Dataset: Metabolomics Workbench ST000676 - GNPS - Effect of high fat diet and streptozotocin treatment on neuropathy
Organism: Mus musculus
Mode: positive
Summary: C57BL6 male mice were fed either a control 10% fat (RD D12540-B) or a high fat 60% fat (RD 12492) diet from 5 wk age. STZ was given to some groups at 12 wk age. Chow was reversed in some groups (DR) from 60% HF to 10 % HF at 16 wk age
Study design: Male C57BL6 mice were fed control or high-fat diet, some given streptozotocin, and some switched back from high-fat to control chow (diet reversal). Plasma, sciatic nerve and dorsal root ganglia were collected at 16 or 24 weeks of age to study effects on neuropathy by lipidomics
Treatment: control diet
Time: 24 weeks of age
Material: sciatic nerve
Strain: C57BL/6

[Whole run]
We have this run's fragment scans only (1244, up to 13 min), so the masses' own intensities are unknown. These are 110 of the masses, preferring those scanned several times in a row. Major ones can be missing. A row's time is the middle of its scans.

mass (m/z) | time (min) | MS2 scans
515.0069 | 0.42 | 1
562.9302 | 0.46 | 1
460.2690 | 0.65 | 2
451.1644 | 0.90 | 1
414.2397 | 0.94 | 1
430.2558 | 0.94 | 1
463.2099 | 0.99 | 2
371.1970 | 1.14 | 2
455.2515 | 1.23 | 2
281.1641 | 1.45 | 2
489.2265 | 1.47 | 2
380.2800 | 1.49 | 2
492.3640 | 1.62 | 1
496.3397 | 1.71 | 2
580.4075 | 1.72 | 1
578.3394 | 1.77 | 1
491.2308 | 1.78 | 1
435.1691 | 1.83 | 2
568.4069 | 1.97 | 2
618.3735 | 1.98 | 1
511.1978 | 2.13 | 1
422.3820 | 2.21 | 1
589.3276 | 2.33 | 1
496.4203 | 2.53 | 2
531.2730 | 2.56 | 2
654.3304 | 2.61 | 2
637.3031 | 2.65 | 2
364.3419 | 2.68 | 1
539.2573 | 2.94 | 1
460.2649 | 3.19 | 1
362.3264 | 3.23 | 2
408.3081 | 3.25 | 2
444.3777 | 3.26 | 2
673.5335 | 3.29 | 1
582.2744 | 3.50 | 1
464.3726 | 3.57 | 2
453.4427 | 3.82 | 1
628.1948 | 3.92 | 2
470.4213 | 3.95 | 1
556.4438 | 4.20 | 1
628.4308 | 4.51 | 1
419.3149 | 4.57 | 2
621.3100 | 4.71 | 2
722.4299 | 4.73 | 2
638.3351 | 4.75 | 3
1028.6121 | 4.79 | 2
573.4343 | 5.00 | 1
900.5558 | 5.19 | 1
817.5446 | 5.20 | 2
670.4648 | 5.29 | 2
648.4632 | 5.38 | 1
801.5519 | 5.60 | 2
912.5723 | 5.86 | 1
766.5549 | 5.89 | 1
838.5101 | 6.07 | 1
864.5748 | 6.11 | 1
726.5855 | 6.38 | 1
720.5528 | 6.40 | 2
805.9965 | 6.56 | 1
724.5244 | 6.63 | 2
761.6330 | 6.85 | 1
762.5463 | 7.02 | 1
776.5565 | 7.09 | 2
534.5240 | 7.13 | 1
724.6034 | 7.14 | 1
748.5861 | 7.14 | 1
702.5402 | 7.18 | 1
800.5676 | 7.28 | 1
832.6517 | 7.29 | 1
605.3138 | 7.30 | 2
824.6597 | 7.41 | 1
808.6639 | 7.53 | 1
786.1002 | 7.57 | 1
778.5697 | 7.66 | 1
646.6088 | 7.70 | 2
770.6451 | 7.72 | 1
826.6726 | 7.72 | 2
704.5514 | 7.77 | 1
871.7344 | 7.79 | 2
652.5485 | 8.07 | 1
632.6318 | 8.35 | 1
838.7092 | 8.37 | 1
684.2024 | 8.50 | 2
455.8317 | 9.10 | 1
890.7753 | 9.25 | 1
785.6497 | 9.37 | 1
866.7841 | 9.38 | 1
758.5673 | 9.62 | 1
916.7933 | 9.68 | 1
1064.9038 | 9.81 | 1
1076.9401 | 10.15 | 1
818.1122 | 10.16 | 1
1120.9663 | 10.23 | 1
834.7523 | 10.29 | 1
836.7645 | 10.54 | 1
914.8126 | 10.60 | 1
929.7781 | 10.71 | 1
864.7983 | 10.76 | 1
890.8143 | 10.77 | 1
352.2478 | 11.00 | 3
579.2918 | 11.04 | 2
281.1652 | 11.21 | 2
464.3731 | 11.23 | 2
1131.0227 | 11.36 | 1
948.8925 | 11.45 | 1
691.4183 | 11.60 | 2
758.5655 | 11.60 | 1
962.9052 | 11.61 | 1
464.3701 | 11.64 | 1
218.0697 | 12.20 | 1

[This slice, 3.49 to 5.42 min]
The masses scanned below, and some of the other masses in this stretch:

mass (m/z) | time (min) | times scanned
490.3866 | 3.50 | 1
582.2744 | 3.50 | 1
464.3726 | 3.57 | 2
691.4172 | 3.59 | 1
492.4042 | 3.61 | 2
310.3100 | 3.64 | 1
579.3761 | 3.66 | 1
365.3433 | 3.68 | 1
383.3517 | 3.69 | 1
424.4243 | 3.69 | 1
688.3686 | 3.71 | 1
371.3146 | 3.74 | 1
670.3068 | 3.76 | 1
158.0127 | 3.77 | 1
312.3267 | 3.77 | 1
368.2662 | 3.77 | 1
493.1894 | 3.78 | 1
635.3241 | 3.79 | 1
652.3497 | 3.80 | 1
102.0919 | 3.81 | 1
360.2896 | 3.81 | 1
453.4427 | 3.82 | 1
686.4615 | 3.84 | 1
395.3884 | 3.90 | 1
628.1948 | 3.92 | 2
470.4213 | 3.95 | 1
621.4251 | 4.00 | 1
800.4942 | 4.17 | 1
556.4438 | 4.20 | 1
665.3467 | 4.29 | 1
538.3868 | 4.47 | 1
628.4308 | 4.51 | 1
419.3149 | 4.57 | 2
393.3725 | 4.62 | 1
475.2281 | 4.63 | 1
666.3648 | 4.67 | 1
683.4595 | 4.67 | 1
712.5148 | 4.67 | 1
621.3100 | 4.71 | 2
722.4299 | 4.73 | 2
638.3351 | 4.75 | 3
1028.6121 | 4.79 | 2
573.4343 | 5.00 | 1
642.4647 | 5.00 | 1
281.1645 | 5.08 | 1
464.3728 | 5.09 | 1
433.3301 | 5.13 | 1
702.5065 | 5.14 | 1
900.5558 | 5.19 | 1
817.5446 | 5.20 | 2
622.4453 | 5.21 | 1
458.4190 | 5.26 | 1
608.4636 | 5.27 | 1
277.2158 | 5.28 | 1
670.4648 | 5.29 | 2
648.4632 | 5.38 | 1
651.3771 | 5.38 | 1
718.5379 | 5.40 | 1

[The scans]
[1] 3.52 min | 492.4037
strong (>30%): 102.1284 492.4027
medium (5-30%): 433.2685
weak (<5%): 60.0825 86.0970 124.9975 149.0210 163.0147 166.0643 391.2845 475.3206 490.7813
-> Best ion formula, uncertain: C30H54NO4+.

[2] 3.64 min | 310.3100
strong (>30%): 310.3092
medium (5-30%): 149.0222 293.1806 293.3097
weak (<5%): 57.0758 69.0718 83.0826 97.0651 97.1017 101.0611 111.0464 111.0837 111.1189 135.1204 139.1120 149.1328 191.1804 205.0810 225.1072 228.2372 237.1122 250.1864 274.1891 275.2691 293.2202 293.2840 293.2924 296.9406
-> Best ion formula, uncertain: C20H40NO+.

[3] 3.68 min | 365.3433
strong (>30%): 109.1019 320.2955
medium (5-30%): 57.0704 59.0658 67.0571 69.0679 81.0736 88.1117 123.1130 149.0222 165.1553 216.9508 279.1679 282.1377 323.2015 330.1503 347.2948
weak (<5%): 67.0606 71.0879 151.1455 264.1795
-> Fragments with one fitting formula: 109.1019 C8H13+, 88.1117 C5H14N+, 57.0704 C4H9+. No formula scored well. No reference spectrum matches.

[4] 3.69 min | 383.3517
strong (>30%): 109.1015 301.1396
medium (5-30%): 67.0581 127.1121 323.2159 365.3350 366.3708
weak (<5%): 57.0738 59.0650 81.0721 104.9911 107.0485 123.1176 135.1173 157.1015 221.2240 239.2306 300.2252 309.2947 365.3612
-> Best ion formula, uncertain: C24H47O3+. This ion alone may not settle the call.

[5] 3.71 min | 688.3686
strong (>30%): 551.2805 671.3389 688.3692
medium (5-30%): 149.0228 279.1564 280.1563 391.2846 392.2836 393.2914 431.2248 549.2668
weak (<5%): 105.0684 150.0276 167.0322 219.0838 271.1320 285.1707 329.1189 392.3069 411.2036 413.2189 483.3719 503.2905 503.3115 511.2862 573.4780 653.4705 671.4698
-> No formula scored well. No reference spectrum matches.

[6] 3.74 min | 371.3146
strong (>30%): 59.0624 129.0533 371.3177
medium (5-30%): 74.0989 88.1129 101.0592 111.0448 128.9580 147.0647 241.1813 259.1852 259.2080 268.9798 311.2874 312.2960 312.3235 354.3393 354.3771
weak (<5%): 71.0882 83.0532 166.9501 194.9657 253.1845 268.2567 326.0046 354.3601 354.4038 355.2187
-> Ion formula C22H43O4+; adduct and structure open. This scan alone may not settle the call.

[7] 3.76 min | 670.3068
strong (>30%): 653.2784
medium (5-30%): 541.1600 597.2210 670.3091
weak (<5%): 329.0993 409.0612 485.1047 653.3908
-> Neutral losses: NH3 to 653.2784. Ranked ion formulas (unconfirmed): C36H45N3NaO8+ 0.24; C36H43F3N3O6+ 0.11. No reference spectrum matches.

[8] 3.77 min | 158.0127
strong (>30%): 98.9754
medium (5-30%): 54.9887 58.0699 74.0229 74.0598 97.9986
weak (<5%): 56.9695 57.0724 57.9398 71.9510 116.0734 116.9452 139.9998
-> Reads as inorganic or metal-containing ion.

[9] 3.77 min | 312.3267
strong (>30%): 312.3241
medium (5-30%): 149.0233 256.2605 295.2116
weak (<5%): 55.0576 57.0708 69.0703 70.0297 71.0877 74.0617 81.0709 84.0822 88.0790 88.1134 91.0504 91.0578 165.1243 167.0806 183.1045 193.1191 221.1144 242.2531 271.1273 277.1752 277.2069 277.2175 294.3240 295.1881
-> Ion formula C20H42NO+; adduct and structure open. This scan alone may not settle the call.

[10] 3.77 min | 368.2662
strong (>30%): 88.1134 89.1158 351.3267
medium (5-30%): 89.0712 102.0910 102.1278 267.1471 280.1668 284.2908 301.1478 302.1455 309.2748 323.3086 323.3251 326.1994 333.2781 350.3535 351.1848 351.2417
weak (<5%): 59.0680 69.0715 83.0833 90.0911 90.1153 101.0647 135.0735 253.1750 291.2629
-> Neutral losses: NH3 to 351.2417. Fragments with one fitting formula: 102.1278 C6H16N+, 89.0712 C3H9N2O+. No formula scored well. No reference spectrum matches.

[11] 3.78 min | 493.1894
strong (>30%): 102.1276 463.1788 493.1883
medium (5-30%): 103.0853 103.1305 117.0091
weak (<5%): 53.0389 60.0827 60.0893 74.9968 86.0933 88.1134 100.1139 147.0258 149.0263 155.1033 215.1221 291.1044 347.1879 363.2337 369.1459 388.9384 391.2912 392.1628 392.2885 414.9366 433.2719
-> Neutral losses: CH2O to 463.1788. Fragments with one fitting formula: 102.1276 C6H16N+. No formula scored well. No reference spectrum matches.

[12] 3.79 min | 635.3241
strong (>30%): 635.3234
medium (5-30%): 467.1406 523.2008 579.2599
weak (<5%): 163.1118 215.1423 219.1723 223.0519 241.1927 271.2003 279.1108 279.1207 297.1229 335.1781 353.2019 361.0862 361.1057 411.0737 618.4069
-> Neutral losses: C4H8 to 579.2599. Fragments with one fitting formula: 163.1118 C11H15O+. No formula scored well. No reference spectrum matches.

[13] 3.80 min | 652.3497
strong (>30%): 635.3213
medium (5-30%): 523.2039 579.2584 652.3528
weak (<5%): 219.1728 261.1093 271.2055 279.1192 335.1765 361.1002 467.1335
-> Best ion formula, uncertain: C34H56NO7P2+.
Assigned peaks:
  652.3528 C34H56NO7P2+ (precursor)
  635.3213 C34H53O7P2+ (NH3 lost)

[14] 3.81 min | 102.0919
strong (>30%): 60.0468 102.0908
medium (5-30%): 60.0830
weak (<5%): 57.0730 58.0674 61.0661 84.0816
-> Best ion formula, uncertain: C5H12NO+. Some main peaks are unassigned, so the spectrum may be mixed.

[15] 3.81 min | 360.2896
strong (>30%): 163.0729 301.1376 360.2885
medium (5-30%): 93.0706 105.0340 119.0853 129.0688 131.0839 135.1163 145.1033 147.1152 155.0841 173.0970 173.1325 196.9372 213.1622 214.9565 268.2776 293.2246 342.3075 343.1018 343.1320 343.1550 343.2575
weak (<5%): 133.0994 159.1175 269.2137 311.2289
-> Best ion formula, uncertain: C23H38NO2+. This scan alone may not settle the call.

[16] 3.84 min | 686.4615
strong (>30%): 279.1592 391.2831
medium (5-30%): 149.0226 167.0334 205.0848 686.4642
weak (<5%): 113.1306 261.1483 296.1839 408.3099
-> Ion formula C40H64NO8+; adduct and structure open. This ion alone may not settle the call.
Assigned peaks:
  686.4642 C40H64NO8+ (precursor)
  391.2831 C24H39O4+
  279.1592 C16H23O4+
  205.0848 C12H13O3+
  167.0334 C8H7O4+
  149.0226 C8H5O3+

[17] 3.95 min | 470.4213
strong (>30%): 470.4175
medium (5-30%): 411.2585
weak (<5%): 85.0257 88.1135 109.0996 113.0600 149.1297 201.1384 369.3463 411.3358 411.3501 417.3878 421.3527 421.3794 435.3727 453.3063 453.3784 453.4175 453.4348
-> Neutral losses: C3H9N to 411.3501. Fragments with one fitting formula: 113.0600 C6H9O2+. No formula scored well. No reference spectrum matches.

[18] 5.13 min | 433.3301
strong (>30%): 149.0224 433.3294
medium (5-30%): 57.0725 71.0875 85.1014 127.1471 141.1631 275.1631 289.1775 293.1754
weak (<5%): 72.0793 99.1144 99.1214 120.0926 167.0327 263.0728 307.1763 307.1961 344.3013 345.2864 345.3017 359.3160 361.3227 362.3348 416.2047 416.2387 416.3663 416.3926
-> Likely formula C27H44O4 ([M+H]+, ion C27H45O4+). This scan alone may not settle the call.
Assigned peaks:
  433.3294 C27H45O4+ (precursor)
  293.1754 C17H25O4+ (C10H20 lost)
  275.1631 C17H23O3+ (C10H22O lost)
  167.0327 C8H7O4+
  149.0224 C8H5O3+
  141.1631 C10H21+
  127.1471 C9H19+
  85.1014 C6H13+
Candidates for C27H44O4 [M+H]+, with the chance of each:
  13% 2-O-decyl 1-O-nonyl benzene-1,2-dicarboxylate, CCCCCCCCCCOC(=O)c1ccccc1C(=O)OCCCCCCCCC
  87% other

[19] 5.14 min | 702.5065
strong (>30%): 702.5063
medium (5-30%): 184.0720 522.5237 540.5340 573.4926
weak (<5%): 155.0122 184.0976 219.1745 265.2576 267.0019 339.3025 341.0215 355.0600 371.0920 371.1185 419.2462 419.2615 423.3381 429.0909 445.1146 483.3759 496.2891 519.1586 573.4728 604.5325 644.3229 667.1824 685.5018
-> Level 3: PC 30:2 | C38H72NO8P | [M+H]+.
Assigned peaks:
  702.5063 C38H73NO8P+ (precursor)
  604.5325 C38H70NO4+ (H3PO4 lost)
  540.5340 C34H70NO3+ (C4H3O5P lost)
  522.5237 C34H68NO2+ (C4H5O6P lost)
  339.3025 C25H39+
  219.1745 C15H23O+
  184.0976 C9H14NO3+
  184.0720 C5H15NO4P+

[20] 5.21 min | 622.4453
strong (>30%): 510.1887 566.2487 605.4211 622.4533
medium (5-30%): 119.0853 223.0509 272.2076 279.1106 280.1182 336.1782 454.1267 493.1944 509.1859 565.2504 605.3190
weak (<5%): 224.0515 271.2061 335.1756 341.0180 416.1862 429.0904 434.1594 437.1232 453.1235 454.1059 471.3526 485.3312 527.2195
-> Neutral losses: NH3 to 605.4211. Fragments with one fitting formula: 119.0853 C9H11+. No formula scored well. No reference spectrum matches.

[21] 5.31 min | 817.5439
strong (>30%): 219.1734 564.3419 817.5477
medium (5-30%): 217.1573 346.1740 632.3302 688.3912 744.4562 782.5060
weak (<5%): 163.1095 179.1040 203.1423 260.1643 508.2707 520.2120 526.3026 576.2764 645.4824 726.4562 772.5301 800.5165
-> Likely formula C48H69N3O7 ([M+NH4]+, ion C48H73N4O7+). Likely class: Benzene and substituted derivatives.
Assigned peaks:
  817.5477 C48H73N4O7+ (precursor)
  782.5060 C48H68N3O6+ (H2O + NH3 lost)
  744.4562 C44H62N3O7+ (C4H11N lost)
  688.3912 C40H54N3O7+ (C8H19N lost)
  632.3302 C36H46N3O7+ (C12H27N lost)
  564.3419 C33H46N3O5+
  346.1740 C18H24N3O4+
  260.1643 C16H22NO2+
  219.1734 C15H23O+
Candidates for C48H69N3O7 [M+NH4]+, with the chance of each:
  12% CC(C)(C)c1cc(Cn2c(=O)n(Cc3cc(C(C)(C)C)c(O)c(C(C)(C)C)c3)c(=O)n(C(O)c3cc(C(C)(C)C)c(O)c(C(C)(C)C)c3)c2=O)cc(C(C)(C)C)c1O (in silico)
  4% CC(C)(C)c1cc(Cn2c(=O)n(Cc3cc(C(C)(C)C)c(O)c(C(C)(C)C)c3)c(=O)n(Cc3cc(C(C)(C)C)c(O)c(C(C)(C)CO)c3)c2=O)cc(C(C)(C)C)c1O (in silico)
  84% other

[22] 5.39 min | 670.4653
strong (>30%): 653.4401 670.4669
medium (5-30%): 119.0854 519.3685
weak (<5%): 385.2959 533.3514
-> Likely formula C40H60O7 ([M+NH4]+, ion C40H64NO7+).
Assigned peaks:
  670.4669 C40H64NO7+ (precursor)
  653.4401 C40H61O7+ (NH3 lost)
  519.3685 C31H51O6+ (C9H13NO lost)
  119.0854 C9H11+

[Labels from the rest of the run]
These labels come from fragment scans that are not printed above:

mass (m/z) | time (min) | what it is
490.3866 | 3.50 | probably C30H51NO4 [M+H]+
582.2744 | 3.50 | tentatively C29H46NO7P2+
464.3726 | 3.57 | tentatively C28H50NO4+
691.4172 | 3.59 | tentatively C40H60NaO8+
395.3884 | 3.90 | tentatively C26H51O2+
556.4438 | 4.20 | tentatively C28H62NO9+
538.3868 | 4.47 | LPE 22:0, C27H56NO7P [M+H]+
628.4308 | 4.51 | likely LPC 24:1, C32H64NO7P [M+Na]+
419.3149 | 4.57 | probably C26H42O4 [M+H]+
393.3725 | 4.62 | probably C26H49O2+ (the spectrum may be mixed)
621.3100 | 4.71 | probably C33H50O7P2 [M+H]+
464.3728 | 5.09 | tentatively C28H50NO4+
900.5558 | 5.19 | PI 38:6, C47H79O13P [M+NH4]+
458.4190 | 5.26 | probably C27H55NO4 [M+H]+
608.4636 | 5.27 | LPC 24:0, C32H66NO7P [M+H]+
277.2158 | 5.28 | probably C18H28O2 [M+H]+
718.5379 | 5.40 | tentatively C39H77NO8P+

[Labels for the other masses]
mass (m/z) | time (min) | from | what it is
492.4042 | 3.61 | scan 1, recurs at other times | tentatively C30H54NO4+ (perhaps background, or a peak's tail)
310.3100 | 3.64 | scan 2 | tentatively C20H40NO+
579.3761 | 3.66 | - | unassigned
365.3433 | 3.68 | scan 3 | unassigned
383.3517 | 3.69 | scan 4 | tentatively C24H47O3+
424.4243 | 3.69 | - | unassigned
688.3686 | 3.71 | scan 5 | unassigned
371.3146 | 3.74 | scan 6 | probably C22H43O4+
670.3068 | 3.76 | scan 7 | unassigned
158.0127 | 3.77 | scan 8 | probably an inorganic or metal-containing ion
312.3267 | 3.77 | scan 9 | probably C20H42NO+
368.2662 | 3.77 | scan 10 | unassigned
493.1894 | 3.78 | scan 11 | unassigned
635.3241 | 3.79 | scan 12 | unassigned
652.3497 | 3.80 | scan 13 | tentatively C34H56NO7P2+
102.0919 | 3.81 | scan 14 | tentatively C5H12NO+ (the spectrum may be mixed)
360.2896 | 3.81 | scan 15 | tentatively C23H38NO2+
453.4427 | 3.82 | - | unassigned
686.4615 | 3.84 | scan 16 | probably C40H64NO8+
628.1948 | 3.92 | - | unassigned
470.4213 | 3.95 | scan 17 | unassigned
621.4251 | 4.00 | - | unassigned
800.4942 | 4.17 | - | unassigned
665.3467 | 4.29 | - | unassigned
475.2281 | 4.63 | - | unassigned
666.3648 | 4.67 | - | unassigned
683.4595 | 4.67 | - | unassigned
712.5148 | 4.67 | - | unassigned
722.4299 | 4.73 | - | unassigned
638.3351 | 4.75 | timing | probably [M+NH4]+ of the molecule that gives 621.3100 (C33H50O7P2)
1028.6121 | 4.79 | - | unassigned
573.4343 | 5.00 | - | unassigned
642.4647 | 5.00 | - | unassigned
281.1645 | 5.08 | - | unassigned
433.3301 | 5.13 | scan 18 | probably C27H44O4 [M+H]+
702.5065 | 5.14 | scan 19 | PC 30:2, C38H72NO8P [M+H]+
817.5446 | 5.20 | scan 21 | probably C48H69N3O7 [M+NH4]+
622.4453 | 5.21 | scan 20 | unassigned
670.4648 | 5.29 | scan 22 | probably C40H60O7 [M+NH4]+
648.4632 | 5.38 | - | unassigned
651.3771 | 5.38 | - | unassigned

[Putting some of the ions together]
- At 4.71 min, 2 masses probably come from one molecule, C33H50O7P2: 621.3100 [M+H]+ and 638.3351 [M+NH4]+.